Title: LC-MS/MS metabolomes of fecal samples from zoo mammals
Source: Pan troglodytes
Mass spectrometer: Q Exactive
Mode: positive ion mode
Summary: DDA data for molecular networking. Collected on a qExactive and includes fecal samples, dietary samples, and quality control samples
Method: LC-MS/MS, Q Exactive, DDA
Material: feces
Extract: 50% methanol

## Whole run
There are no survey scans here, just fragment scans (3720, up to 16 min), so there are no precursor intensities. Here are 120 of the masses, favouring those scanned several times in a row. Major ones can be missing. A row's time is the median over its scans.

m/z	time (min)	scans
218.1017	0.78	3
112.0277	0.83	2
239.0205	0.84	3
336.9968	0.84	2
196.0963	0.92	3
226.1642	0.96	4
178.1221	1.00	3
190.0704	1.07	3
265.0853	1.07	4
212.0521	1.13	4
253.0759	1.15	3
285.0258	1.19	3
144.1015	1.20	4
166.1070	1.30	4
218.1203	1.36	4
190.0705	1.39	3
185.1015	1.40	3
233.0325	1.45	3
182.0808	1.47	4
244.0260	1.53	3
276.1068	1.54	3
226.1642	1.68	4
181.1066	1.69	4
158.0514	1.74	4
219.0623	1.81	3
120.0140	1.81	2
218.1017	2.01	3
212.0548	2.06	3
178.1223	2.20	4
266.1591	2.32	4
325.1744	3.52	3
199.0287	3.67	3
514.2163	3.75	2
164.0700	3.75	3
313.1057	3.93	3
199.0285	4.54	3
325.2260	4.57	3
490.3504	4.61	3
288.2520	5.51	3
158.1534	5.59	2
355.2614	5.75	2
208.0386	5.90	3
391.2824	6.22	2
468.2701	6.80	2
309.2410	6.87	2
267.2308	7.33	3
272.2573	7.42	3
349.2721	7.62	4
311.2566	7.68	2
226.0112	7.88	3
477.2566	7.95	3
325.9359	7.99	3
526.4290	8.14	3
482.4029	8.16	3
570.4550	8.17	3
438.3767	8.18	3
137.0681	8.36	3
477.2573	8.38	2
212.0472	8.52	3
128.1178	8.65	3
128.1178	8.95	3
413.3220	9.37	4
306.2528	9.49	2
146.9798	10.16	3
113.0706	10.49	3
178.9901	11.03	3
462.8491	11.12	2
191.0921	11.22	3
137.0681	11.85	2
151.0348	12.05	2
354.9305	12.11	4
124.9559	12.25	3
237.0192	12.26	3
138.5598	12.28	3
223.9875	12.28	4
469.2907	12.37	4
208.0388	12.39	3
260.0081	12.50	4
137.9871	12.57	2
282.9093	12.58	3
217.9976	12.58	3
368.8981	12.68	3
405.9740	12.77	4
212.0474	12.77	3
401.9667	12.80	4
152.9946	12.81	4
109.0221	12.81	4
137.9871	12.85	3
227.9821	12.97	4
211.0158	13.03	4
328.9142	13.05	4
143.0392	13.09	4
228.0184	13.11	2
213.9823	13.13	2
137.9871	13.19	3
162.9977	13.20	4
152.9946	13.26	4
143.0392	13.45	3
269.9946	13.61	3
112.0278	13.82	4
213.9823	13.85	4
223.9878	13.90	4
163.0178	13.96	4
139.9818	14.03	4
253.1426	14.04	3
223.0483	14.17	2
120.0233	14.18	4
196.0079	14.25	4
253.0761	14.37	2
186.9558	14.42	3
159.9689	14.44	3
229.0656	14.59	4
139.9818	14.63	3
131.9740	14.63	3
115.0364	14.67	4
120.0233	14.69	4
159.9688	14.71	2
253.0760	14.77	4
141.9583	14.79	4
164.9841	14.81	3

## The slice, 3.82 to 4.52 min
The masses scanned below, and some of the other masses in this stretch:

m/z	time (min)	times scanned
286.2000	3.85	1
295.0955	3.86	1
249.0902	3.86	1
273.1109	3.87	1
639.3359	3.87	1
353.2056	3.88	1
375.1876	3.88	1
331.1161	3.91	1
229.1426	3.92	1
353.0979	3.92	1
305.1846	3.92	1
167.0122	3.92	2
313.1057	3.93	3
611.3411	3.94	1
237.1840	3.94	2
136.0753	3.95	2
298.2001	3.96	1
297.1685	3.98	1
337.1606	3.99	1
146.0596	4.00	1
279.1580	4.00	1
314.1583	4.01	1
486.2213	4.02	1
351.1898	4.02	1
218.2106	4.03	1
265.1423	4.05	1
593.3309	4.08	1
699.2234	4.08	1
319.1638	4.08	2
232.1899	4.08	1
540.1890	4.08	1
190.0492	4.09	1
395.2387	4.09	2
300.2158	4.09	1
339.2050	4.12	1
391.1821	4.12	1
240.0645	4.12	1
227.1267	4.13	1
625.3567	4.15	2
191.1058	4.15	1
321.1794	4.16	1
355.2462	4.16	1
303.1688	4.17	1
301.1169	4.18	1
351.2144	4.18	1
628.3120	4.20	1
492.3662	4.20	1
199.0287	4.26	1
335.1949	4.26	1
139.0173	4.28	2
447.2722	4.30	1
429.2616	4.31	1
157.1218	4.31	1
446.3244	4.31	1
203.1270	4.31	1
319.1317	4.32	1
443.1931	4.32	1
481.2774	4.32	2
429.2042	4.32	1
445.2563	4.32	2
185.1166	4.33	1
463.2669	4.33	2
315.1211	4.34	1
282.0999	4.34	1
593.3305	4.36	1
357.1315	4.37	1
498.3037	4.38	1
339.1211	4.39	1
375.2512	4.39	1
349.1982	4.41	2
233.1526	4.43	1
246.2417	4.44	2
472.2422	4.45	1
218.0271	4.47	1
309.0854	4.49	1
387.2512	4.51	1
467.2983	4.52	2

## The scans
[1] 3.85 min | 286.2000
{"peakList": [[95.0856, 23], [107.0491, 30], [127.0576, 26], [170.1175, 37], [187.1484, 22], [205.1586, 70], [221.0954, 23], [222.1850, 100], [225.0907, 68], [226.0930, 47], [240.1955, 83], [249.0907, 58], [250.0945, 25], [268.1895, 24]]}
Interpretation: The ion is C15H28NO4+. Confidence 0.99.
Peak assignments: m/z 95.0856 C7H11+; m/z 107.0491 C7H7O+; m/z 170.1175 C9H16NO2+; m/z 187.1484 C14H19+; m/z 205.1586 C14H21O+; m/z 222.1850 C14H24NO+ (CH2O2 + H2O lost); m/z 240.1955 C14H26NO2+ (CH2O2 lost); m/z 268.1895 C15H26NO3+ (H2O lost)

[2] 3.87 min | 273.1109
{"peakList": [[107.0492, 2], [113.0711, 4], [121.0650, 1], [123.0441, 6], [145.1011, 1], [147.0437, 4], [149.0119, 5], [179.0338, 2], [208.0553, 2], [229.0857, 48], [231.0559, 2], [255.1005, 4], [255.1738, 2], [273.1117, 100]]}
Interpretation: The ion is C16H17O4+. Confidence 1.00.
Peak assignments: m/z 107.0492 C7H7O+; m/z 123.0441 C7H7O2+; m/z 147.0437 C9H7O2+; m/z 179.0338 C9H7O4+ (C7H10 lost); m/z 229.0857 C14H13O3+ (C2H4O lost); m/z 255.1005 C16H15O3+ (H2O lost); m/z 273.1117 C16H17O4+ precursor

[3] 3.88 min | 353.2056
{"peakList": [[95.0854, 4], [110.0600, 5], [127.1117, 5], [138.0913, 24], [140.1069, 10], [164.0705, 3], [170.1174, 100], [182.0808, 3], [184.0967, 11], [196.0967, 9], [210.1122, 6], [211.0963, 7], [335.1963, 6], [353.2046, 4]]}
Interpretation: Best ion formula, uncertain: C18H29N2O5+. A better scan would help confirm this. Confidence 0.85.
Peak assignments: m/z 110.0600 C6H8NO+; m/z 127.1117 C8H15O+; m/z 138.0913 C8H12NO+; m/z 140.1069 C8H14NO+; m/z 170.1174 C9H16NO2+; m/z 184.0967 C9H14NO3+; m/z 196.0967 C10H14NO3+; m/z 210.1122 C11H16NO3+; m/z 211.0963 C11H15O4+; m/z 335.1963 C18H27N2O4+ (H2O lost); m/z 353.2046 C18H29N2O5+ precursor

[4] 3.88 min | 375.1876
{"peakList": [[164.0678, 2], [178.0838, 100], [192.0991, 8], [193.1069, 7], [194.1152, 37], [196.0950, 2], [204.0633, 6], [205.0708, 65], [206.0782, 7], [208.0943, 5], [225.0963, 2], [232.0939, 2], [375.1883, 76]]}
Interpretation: Best ion formula, uncertain: C18H28N2NaO5+. Confidence 0.66.
Peak assignments: m/z 178.0838 C8H13NNaO2+; m/z 192.0991 C9H15NNaO2+; m/z 193.1069 C8H17O5+; m/z 194.1152 C9H17NNaO2+; m/z 204.0633 C9H11NNaO3+; m/z 205.0708 C9H12NNaO3+•; m/z 206.0782 C9H13NNaO3+; m/z 208.0943 C9H15NNaO3+; m/z 375.1883 C18H28N2NaO5+ precursor

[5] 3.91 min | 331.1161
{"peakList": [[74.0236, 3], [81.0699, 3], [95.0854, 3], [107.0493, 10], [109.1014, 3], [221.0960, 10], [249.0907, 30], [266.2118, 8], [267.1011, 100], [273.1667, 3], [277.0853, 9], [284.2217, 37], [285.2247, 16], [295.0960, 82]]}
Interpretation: Ion C18H19O6+, likely [M+H]+ of C18H18O6; structure open. Confidence 0.79.
Peak assignments: m/z 107.0493 C7H7O+; m/z 221.0960 C16H13O+; m/z 249.0907 C17H13O2+; m/z 267.1011 C17H15O3+ (CH2O2 + H2O lost); m/z 277.0853 C18H13O3+ (3 H2O lost); m/z 295.0960 C18H15O4+ (2 H2O lost)
Candidates for C18H18O6 [M+H]+, with the chance of each: O=C(O)C(Cc1cccc(O)c1)C(Cc1cccc(O)c1)C(=O)O (in silico): 0.06; 2,2-bis[(2-hydroxyphenyl)methyl]butanedioic acid, O=C(O)CC(Cc1ccccc1O)(Cc1ccccc1O)C(=O)O: 0.05; 2,2-bis(2-hydroxyphenyl)hexanedioic acid, O=C(O)CCCC(C(=O)O)(c1ccccc1O)c1ccccc1O: 0.03; not listed: 0.86

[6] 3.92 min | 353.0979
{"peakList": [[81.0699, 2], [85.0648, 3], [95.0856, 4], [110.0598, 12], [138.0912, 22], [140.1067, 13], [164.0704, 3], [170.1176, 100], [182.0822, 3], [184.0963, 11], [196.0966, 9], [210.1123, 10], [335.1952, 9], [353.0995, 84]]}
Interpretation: Appears at about the same time as scan 5, and the two masses fit one molecule, C18H18O6, as [M+H]+ there and [M+Na]+ here. The ion is then C18H18NaO6+.

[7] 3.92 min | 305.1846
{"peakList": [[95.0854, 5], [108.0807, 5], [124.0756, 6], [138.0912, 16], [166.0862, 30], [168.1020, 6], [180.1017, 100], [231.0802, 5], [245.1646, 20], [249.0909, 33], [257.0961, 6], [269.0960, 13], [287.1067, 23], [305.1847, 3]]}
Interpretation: The ion is C17H25N2O3+. A better scan would help confirm this. Confidence 0.96.
Peak assignments: m/z 95.0854 C7H11+; m/z 108.0807 C7H10N+; m/z 124.0756 C7H10NO+; m/z 138.0912 C8H12NO+; m/z 166.0862 C9H12NO2+; m/z 168.1020 C9H14NO2+; m/z 180.1017 C10H14NO2+; m/z 245.1646 C15H21N2O+ (C2H4O2 lost); m/z 305.1847 C17H25N2O3+ precursor

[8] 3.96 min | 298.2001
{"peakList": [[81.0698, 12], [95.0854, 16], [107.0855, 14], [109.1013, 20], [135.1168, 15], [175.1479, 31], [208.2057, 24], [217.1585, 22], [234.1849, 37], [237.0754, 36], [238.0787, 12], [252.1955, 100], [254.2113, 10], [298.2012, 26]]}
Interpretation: Ion C16H28NO4+, likely [M+H]+ of C16H27NO4; structure open. Confidence 0.92.
Peak assignments: m/z 81.0698 C6H9+; m/z 95.0854 C7H11+; m/z 107.0855 C8H11+; m/z 109.1013 C8H13+; m/z 135.1168 C10H15+; m/z 175.1479 C13H19+; m/z 208.2057 C14H26N+ (C2H2O4 lost); m/z 217.1585 C15H21O+; m/z 234.1849 C15H24NO+ (CH2O2 + H2O lost); m/z 252.1955 C15H26NO2+ (CH2O2 lost); m/z 254.2113 C15H28NO2+ (CO2 lost); m/z 298.2012 C16H28NO4+ precursor

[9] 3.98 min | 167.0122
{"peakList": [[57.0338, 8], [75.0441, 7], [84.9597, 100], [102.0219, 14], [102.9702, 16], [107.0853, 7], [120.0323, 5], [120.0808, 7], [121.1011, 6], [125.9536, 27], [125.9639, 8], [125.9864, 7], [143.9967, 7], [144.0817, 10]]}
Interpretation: Probably not a sample metabolite as such: calcium adduct ion, CaC5H7N2O2+. Confidence 0.60.

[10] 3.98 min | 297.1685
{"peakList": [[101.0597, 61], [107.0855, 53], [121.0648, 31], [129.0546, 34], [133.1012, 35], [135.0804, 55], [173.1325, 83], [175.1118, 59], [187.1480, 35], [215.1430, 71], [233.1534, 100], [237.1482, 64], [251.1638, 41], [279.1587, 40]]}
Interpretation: The ion is C16H25O5+. Confidence 1.00.
Peak assignments: m/z 101.0597 C5H9O2+; m/z 107.0855 C8H11+; m/z 121.0648 C8H9O+; m/z 129.0546 C6H9O3+; m/z 133.1012 C10H13+; m/z 135.0804 C9H11O+; m/z 173.1325 C13H17+; m/z 175.1118 C12H15O+; m/z 187.1480 C14H19+; m/z 215.1430 C15H19O+; m/z 233.1534 C15H21O2+ (CH2O2 + H2O lost); m/z 237.1482 C14H21O3+ (C2H4O2 lost); m/z 251.1638 C15H23O3+ (CH2O2 lost); m/z 279.1587 C16H23O4+ (H2O lost)

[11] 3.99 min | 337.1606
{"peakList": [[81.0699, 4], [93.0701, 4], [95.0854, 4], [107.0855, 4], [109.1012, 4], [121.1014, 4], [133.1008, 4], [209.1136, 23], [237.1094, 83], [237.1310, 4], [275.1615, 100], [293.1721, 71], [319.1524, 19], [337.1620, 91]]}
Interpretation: Ion C16H26NaO6+, likely [M+Na]+ of C16H26O6; structure open. Confidence 0.98.
Peak assignments: m/z 95.0854 C7H11+; m/z 109.1012 C8H13+; m/z 237.1094 C11H18NaO4+; m/z 275.1615 C15H24NaO3+ (CH2O3 lost); m/z 293.1721 C15H26NaO4+ (CO2 lost); m/z 319.1524 C16H24NaO5+ (H2O lost); m/z 337.1620 C16H26NaO6+ precursor

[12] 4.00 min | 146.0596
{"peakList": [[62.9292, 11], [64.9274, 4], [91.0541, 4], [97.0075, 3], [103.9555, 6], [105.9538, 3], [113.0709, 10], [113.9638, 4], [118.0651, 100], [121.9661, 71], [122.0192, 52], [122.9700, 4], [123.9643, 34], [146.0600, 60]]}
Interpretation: The ion is C9H8NO+. Much of the strong signal is not assigned to this ion.

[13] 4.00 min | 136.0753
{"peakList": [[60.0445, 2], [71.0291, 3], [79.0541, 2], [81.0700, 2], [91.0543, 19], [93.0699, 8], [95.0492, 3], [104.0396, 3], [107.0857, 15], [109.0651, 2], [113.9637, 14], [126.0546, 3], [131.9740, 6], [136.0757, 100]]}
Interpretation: The ion is C8H10NO+.

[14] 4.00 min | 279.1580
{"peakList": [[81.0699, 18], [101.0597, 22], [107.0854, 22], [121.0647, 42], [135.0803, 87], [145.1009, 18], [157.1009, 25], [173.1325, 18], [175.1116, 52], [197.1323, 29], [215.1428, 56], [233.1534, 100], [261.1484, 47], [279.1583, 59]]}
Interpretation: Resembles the [M+H]+ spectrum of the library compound (CC(C(=O)O)=C1CCC2(C)CCC(O)C(C)C2C1=O, m/z 267.1591); the precursor differs by +C. That gives C16H22O4 ([M+H]+). The scaffold is a hypothesis.
Peak assignments: m/z 81.0699 C6H9+; m/z 107.0854 C8H11+; m/z 121.0647 C8H9O+; m/z 135.0803 C9H11O+; m/z 145.1009 C11H13+; m/z 157.1009 C12H13+; m/z 173.1325 C13H17+; m/z 175.1116 C12H15O+; m/z 197.1323 C15H17+; m/z 215.1428 C15H19O+ (CH2O2 + H2O lost); m/z 233.1534 C15H21O2+ (CH2O2 lost); m/z 261.1484 C16H21O3+ (H2O lost); m/z 279.1583 C16H23O4+ precursor

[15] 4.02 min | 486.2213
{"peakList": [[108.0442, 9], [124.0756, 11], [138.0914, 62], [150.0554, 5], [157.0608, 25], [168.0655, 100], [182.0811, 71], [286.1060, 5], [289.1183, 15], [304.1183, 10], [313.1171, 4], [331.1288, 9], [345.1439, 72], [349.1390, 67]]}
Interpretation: Low-mass fragments fit 168.0655 C8H10NO3+, 157.0608 C6H9N2O3+, 138.0914 C8H12NO+, 124.0756 C7H10NO+, 108.0442 C6H6NO+. Formula candidates: C25H32N3O7+, score 0.40. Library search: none.

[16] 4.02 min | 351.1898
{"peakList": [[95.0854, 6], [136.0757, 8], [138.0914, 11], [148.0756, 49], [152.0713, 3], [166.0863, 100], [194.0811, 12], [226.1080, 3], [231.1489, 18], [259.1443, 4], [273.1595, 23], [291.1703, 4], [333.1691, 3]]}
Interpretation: Best ion formula, uncertain: C18H27N2O5+. Confidence 0.64.
Peak assignments: m/z 95.0854 C7H11+; m/z 136.0757 C8H10NO+; m/z 138.0914 C8H12NO+; m/z 148.0756 C9H10NO+; m/z 166.0863 C9H12NO2+; m/z 194.0811 C10H12NO3+; m/z 231.1489 C14H19N2O+; m/z 273.1595 C16H21N2O2+ (C2H6O3 lost); m/z 291.1703 C16H23N2O3+ (C2H4O2 lost)

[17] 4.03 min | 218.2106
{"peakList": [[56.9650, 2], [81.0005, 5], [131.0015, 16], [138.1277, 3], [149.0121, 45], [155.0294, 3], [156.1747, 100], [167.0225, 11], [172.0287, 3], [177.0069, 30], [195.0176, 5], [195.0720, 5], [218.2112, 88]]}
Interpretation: Ion C12H28NO2+, likely [M+H]+ of C12H27NO2; structure open.

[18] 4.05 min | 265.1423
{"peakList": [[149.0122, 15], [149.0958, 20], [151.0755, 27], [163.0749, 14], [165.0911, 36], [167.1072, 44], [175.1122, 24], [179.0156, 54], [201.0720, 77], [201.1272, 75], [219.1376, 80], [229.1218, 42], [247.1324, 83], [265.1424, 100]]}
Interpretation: Tentatively CC(C(=O)O)=C1CCC2(C)CCC(=O)C(C)C2C1=O or a related isomer (C15H20O4, [M+H]+). Confidence 0.56.
Peak assignments: m/z 149.0958 C10H13O+; m/z 151.0755 C9H11O2+; m/z 163.0749 C10H11O2+; m/z 165.0911 C10H13O2+; m/z 167.1072 C10H15O2+ (C5H6O2 lost); m/z 175.1122 C12H15O+ (C3H6O3 lost); m/z 201.1272 C14H17O+ (CH2O2 + H2O lost); m/z 219.1376 C14H19O2+ (CH2O2 lost); m/z 229.1218 C15H17O2+ (2 H2O lost); m/z 247.1324 C15H19O3+ (H2O lost); m/z 265.1424 C15H21O4+ precursor
Candidates for C15H20O4 [M+H]+, with the chance of each: CC(C(=O)O)=C1CCC2(C)CCC(=O)C(C)C2C1=O: 0.25; Stereumone A, CC1C2=C(CCO2)C2OC13C(=O)CC(C)(C)C(O)C23: 0.03; not listed: 0.72

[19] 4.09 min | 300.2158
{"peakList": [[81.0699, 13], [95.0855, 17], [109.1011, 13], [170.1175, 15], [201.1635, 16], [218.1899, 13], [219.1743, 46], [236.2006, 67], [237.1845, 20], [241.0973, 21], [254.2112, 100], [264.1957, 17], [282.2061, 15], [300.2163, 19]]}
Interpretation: Ion C16H30NO4+, likely [M+H]+ of C16H29NO4; structure open. Confidence 0.92.
Peak assignments: m/z 81.0699 C6H9+; m/z 95.0855 C7H11+; m/z 109.1011 C8H13+; m/z 170.1175 C9H16NO2+; m/z 201.1635 C15H21+; m/z 218.1899 C15H24N+; m/z 219.1743 C15H23O+; m/z 236.2006 C15H26NO+ (CH2O2 + H2O lost); m/z 237.1845 C15H25O2+ (CH5NO2 lost); m/z 254.2112 C15H28NO2+ (CH2O2 lost); m/z 264.1957 C16H26NO2+ (2 H2O lost); m/z 282.2061 C16H28NO3+ (H2O lost); m/z 300.2163 C16H30NO4+ precursor

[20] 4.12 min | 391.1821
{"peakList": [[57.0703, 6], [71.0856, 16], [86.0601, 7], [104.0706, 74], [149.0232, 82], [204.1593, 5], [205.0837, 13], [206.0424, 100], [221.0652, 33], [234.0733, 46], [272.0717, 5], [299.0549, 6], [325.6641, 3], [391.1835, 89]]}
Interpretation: Low-mass fragments fit 104.0706 C4H10NO2+, 86.0601 C4H8NO+, 71.0856 C5H11+, 57.0703 C4H9+. Formula candidates: C18H28N2NaO6+, score 0.09. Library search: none.

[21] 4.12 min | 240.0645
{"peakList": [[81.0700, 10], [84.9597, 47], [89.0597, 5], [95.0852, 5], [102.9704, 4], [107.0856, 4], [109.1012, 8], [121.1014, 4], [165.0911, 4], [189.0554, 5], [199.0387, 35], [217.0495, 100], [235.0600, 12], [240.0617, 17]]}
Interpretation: Probably not a sample metabolite as such: calcium adduct ion, CaC8H14N3O3+. Confidence 0.84.

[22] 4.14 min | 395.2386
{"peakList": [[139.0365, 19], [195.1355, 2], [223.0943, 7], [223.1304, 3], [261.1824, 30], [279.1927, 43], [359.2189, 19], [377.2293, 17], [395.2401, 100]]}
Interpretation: Ion C20H36NaO6+, likely [M+Na]+ of C20H36O6; structure open. Confidence 0.99.
Peak assignments: m/z 139.0365 C5H8NaO3+; m/z 195.1355 C10H20NaO2+; m/z 223.0943 C10H16NaO4+; m/z 223.1304 C11H20NaO3+; m/z 261.1824 C15H26NaO2+; m/z 279.1927 C15H28NaO3+; m/z 377.2293 C20H34NaO5+ (H2O lost); m/z 395.2401 C20H36NaO6+ precursor

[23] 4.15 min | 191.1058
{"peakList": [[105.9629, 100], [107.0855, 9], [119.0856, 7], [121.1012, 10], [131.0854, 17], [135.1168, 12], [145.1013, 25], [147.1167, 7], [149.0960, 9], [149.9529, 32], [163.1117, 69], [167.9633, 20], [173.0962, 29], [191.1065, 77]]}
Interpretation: The ion is C12H15O2+. Confidence 1.00.
Peak assignments: m/z 107.0855 C8H11+ (C4H4O2 lost); m/z 119.0856 C9H11+ (C3H4O2 lost); m/z 121.1012 C9H13+ (C3H2O2 lost); m/z 131.0854 C10H11+ (C2H4O2 lost); m/z 135.1168 C10H15+ (C2O2 lost); m/z 145.1013 C11H13+ (CH2O2 lost); m/z 147.1167 C11H15+ (CO2 lost); m/z 149.0960 C10H13O+ (C2H2O lost); m/z 163.1117 C11H15O+ (CO lost); m/z 173.0962 C12H13O+ (H2O lost); m/z 191.1065 C12H15O2+ precursor
Candidates, with the chance of each: Ligustilide, CCCC=C1OC(=O)C2=C1CCC=C2 as [M+H]+: 0.07; O=C1CC2CCC(=O)C2CC=CCCO1 as [M+H-H2O]+: 0.05; O=C1CCC23CC(=O)OC2CCCC3C1 as [M+H-H2O]+: 0.03; not listed: 0.85

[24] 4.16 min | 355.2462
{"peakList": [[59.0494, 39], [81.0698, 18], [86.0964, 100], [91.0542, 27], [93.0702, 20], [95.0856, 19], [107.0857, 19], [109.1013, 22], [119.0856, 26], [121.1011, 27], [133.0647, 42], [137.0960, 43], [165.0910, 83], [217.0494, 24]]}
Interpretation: Low-mass fragments fit 137.0960 C9H13O+, 121.1011 C9H13+, 119.0856 C9H11+, 109.1013 C8H13+, 107.0857 C8H11+, 95.0856 C7H11+, 93.0702 C7H9+, 91.0542 C7H7+, 86.0964 C5H12N+, 81.0698 C6H9+, 59.0494 C3H7O+. Formula: undetermined. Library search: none.

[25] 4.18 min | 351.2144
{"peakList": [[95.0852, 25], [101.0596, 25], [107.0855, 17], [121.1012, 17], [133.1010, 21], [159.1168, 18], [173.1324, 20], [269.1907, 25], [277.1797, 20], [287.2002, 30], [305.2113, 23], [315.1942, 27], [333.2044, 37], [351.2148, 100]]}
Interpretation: The ion is C20H31O5+. Confidence 0.99.
Peak assignments: m/z 95.0852 C7H11+; m/z 101.0596 C5H9O2+; m/z 107.0855 C8H11+; m/z 121.1012 C9H13+; m/z 133.1010 C10H13+; m/z 159.1168 C12H15+; m/z 173.1324 C13H17+; m/z 269.1907 C19H25O+; m/z 277.1797 C17H25O3+ (C3H6O2 lost); m/z 287.2002 C19H27O2+ (CH2O2 + H2O lost); m/z 305.2113 C19H29O3+ (CH2O2 lost); m/z 315.1942 C20H27O3+ (2 H2O lost); m/z 351.2148 C20H31O5+ precursor

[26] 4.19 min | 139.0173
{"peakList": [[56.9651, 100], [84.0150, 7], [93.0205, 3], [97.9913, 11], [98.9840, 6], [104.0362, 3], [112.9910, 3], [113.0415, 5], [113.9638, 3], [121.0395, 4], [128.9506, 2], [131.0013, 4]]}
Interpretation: Probably not a sample metabolite as such: calcium adduct ion, CaC4H7N2O+. Confidence 0.92.

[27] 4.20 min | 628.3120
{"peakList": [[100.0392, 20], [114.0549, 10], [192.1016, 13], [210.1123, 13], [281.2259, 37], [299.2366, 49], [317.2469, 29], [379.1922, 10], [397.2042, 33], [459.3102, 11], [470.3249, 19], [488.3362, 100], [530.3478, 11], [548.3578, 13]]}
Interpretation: Losses from the precursor: SO3 to 548.3578. Low-mass fragments fit 114.0549 C5H8NO2+, 100.0392 C4H6NO2+. Formula: undetermined. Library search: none.

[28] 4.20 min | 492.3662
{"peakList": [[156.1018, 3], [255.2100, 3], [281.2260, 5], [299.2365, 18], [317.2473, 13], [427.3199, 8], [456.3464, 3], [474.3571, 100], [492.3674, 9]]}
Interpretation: The ion is C29H50NO5+. Confidence 0.96.
Peak assignments: m/z 299.2365 C21H31O+; m/z 317.2473 C21H33O2+; m/z 427.3199 C28H43O3+; m/z 474.3571 C29H48NO4+ (H2O lost); m/z 492.3674 C29H50NO5+ precursor

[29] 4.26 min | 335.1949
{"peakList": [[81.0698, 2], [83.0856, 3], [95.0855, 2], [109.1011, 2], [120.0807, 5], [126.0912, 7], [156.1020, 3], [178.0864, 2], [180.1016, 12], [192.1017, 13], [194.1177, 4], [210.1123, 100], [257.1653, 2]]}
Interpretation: Best ion formula, uncertain: C18H27N2O4+. Confidence 0.51.
Peak assignments: m/z 120.0807 C8H10N+; m/z 126.0912 C7H12NO+; m/z 180.1016 C10H14NO2+; m/z 192.1017 C11H14NO2+; m/z 210.1123 C11H16NO3+

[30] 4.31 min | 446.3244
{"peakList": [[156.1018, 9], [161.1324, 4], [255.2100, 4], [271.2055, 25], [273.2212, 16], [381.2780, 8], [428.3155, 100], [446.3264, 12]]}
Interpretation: The ion is C27H44NO4+. Confidence 1.00. Likely class: Steroids and steroid derivatives.
Peak assignments: m/z 156.1018 C8H14NO2+; m/z 161.1324 C12H17+; m/z 271.2055 C19H27O+; m/z 273.2212 C19H29O+; m/z 381.2780 C26H37O2+; m/z 428.3155 C27H42NO3+ (H2O lost); m/z 446.3264 C27H44NO4+ precursor

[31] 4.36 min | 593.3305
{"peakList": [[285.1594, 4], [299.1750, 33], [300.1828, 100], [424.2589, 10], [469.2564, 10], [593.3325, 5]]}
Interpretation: Ion C33H45N4O6+, likely [M+H]+ of C33H44N4O6; structure open. Confidence 0.94. Likely class: Tetrapyrroles and derivatives.
Peak assignments: m/z 285.1594 C17H21N2O2+; m/z 299.1750 C18H23N2O2+; m/z 300.1828 C18H24N2O2+•; m/z 424.2589 C25H34N3O3+; m/z 593.3325 C33H45N4O6+ precursor
Candidates for C33H44N4O6 [M+H]+, with the chance of each: Urobilinogen, CCC1=C(C)C(Cc2[nH]c(Cc3[nH]c(CC4NC(=O)C(C)=C4CC)c(C)c3CCC(=O)O)c(CCC(=O)O)c2C)NC1=O: 0.49; CCC=C(C)C(Cc1[nH]c(C=C2N=C(CC3NC(=O)C(C)=C3CC)C(C)=C2CCC(=O)O)c(CCC(=O)O)c1C)NC=O: 0.04; not listed: 0.47

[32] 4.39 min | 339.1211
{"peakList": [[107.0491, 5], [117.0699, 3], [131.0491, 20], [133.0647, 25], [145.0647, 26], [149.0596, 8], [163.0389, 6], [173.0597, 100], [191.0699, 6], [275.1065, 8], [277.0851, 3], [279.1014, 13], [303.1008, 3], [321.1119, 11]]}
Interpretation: The ion is C20H19O5+. Confidence 1.00.
Peak assignments: m/z 107.0491 C7H7O+; m/z 131.0491 C9H7O+; m/z 133.0647 C9H9O+; m/z 145.0647 C10H9O+; m/z 149.0596 C9H9O2+; m/z 163.0389 C9H7O3+; m/z 173.0597 C11H9O2+; m/z 191.0699 C11H11O3+; m/z 275.1065 C19H15O2+ (CH2O2 + H2O lost); m/z 279.1014 C18H15O3+ (C2H4O2 lost); m/z 321.1119 C20H17O4+ (H2O lost)

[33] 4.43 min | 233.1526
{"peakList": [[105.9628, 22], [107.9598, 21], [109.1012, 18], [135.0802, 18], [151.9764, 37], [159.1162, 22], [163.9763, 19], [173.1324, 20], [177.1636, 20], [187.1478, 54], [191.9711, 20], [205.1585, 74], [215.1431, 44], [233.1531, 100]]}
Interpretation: The ion is C15H21O2+. Confidence 1.00.
Peak assignments: m/z 109.1012 C8H13+; m/z 135.0802 C9H11O+ (C6H10O lost); m/z 159.1162 C12H15+ (C3H6O2 lost); m/z 173.1324 C13H17+ (C2H4O2 lost); m/z 177.1636 C13H21+ (C2O2 lost); m/z 187.1478 C14H19+ (CH2O2 lost); m/z 205.1585 C14H21O+ (CO lost); m/z 215.1431 C15H19O+ (H2O lost); m/z 233.1531 C15H21O2+ precursor

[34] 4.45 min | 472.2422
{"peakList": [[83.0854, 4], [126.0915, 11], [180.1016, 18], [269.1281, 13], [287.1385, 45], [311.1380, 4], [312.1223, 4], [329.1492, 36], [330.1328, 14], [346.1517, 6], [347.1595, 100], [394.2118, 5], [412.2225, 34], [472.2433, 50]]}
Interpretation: Ion C25H34N3O6+, likely [M+H]+ of C25H33N3O6; structure open. Confidence 0.90. Likely class: Tetrapyrroles and derivatives.
Peak assignments: m/z 83.0854 C6H11+; m/z 126.0915 C7H12NO+; m/z 180.1016 C10H14NO2+; m/z 269.1281 C16H17N2O2+; m/z 287.1385 C16H19N2O3+; m/z 329.1492 C18H21N2O4+; m/z 330.1328 C18H20NO5+; m/z 347.1595 C18H23N2O5+; m/z 394.2118 C23H28N3O3+ (C2H6O3 lost); m/z 412.2225 C23H30N3O4+ (C2H4O2 lost); m/z 472.2433 C25H34N3O6+ precursor

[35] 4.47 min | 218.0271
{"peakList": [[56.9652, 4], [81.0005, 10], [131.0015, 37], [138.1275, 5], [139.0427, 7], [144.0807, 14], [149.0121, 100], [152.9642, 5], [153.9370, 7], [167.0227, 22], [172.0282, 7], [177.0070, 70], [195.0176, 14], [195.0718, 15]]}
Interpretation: Formula: undetermined. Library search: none.

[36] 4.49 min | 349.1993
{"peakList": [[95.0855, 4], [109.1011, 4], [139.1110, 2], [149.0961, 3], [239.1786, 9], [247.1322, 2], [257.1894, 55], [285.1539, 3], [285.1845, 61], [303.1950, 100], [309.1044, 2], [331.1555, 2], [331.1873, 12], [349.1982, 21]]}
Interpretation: Ion C20H29O5+, likely [M+H]+ of C20H28O5; structure open. Confidence 0.96.
Peak assignments: m/z 239.1786 C18H23+; m/z 257.1894 C18H25O+ (C2H4O4 lost); m/z 285.1845 C19H25O2+ (CH2O2 + H2O lost); m/z 303.1950 C19H27O3+ (CH2O2 lost); m/z 349.1982 C20H29O5+ precursor
Candidates for C20H28O5 [M+H]+, with the chance of each: Gibberellin A53, C=C1CC23CC1(O)CCC2C1(C)CCCC(C)(C(=O)O)C1C3C(=O)O: 0.14; C=C1C(=O)OC23CCC4C(C)(C(=O)O)CCCC4(C)C2CCC1(O)C3: 0.09; not listed: 0.77

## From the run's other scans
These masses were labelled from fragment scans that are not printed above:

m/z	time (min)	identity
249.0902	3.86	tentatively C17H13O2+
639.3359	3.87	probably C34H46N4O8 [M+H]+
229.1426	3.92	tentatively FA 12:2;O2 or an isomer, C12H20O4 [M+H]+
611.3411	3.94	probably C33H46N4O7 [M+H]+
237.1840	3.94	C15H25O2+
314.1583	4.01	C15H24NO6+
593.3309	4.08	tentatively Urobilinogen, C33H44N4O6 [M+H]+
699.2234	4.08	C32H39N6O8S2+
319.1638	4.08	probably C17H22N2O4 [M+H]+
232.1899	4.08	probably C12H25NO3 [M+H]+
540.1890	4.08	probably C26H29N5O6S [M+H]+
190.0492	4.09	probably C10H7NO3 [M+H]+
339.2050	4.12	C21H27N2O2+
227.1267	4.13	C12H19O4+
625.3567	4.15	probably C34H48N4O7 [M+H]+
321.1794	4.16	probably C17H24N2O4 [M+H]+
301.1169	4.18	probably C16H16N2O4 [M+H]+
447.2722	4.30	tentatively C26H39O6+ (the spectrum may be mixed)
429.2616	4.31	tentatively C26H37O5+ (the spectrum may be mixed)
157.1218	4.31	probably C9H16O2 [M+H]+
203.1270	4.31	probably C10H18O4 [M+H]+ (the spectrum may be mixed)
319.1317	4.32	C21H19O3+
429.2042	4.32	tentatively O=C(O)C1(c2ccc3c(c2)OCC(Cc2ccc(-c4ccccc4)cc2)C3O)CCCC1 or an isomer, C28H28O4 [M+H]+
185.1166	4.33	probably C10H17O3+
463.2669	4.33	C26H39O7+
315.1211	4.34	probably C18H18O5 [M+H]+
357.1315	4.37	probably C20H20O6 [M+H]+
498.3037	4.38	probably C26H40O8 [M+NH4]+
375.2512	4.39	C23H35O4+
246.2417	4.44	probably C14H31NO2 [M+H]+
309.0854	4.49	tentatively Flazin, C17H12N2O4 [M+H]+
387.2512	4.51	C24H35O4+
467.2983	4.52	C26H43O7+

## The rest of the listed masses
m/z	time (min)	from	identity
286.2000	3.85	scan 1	C15H28NO4+
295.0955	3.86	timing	probably [M+H-2H2O]+ of the molecule that gives 331.1161 (C18H18O6)
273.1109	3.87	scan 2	C16H17O4+
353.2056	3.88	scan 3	tentatively C18H29N2O5+
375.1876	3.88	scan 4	tentatively C18H28N2NaO5+
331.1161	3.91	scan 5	probably C18H18O6 [M+H]+
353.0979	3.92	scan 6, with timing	probably [M+Na]+ of the molecule that gives 331.1161 (C18H18O6)
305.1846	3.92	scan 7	probably C17H25N2O3+
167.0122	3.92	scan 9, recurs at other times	probably a calcium adduct ion (perhaps background, or a peak's tail)
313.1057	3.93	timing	probably [M+H-H2O]+ of the molecule that gives 331.1161 (C18H18O6)
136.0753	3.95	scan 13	probably C8H10NO+
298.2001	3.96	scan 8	probably C16H27NO4 [M+H]+
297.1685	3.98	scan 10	C16H25O5+
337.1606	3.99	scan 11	probably C16H26O6 [M+Na]+
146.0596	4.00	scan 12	probably C9H8NO+ (the spectrum may be mixed)
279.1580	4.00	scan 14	probably C16H22O4 [M+H]+
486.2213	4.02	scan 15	unknown
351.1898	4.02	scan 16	tentatively C18H27N2O5+
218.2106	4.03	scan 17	probably C12H27NO2 [M+H]+
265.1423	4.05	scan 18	tentatively CC(C(=O)O)=C1CCC2(C)CCC(=O)C(C)C2C1=O or an isomer, C15H20O4 [M+H]+
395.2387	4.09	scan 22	probably C20H36O6 [M+Na]+
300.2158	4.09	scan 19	probably C16H29NO4 [M+H]+
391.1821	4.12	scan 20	unknown
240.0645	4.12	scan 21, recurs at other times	probably a calcium adduct ion (perhaps background, or a peak's tail)
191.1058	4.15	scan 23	C12H15O2+
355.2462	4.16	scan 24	unknown
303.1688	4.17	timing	probably [M+H-H2O]+ of the molecule that gives 321.1794 (C17H24N2O4)
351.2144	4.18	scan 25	C20H31O5+
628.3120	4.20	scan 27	unknown
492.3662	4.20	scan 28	C29H50NO5+
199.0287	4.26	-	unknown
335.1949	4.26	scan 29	tentatively C18H27N2O4+
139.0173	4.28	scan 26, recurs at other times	probably a calcium adduct ion (perhaps background, or a peak's tail)
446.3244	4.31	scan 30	C27H44NO4+
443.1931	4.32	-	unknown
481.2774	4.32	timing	probably [M+H]+ of the molecule that gives 498.3037 (C26H40O8)
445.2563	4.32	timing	probably [M+H-2H2O]+ of the molecule that gives 498.3037 (C26H40O8)
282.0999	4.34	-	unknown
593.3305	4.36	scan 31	probably C33H44N4O6 [M+H]+
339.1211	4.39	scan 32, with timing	probably [M+H-H2O]+ of the molecule that gives 357.1315 (C20H20O6)
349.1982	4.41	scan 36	probably C20H28O5 [M+H]+
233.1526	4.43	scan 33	C15H21O2+
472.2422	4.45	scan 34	probably C25H33N3O6 [M+H]+
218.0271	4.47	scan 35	unknown

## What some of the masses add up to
- At 3.91 min, 4 masses probably come from one molecule, C18H18O6: 331.1161 [M+H]+, 353.0979 [M+Na]+, 313.1057 [M+H-H2O]+ and 295.0955 [M+H-2H2O]+.
- At 4.16 min, 2 masses probably come from one molecule, C17H24N2O4: 321.1794 [M+H]+ and 303.1688 [M+H-H2O]+.
- At 4.37 min, 2 masses probably come from one molecule, C20H20O6: 357.1315 [M+H]+ and 339.1211 [M+H-H2O]+.
- At 4.38 min, 3 masses probably come from one molecule, C26H40O8: 498.3037 [M+NH4]+, 481.2774 [M+H]+ and 445.2563 [M+H-2H2O]+.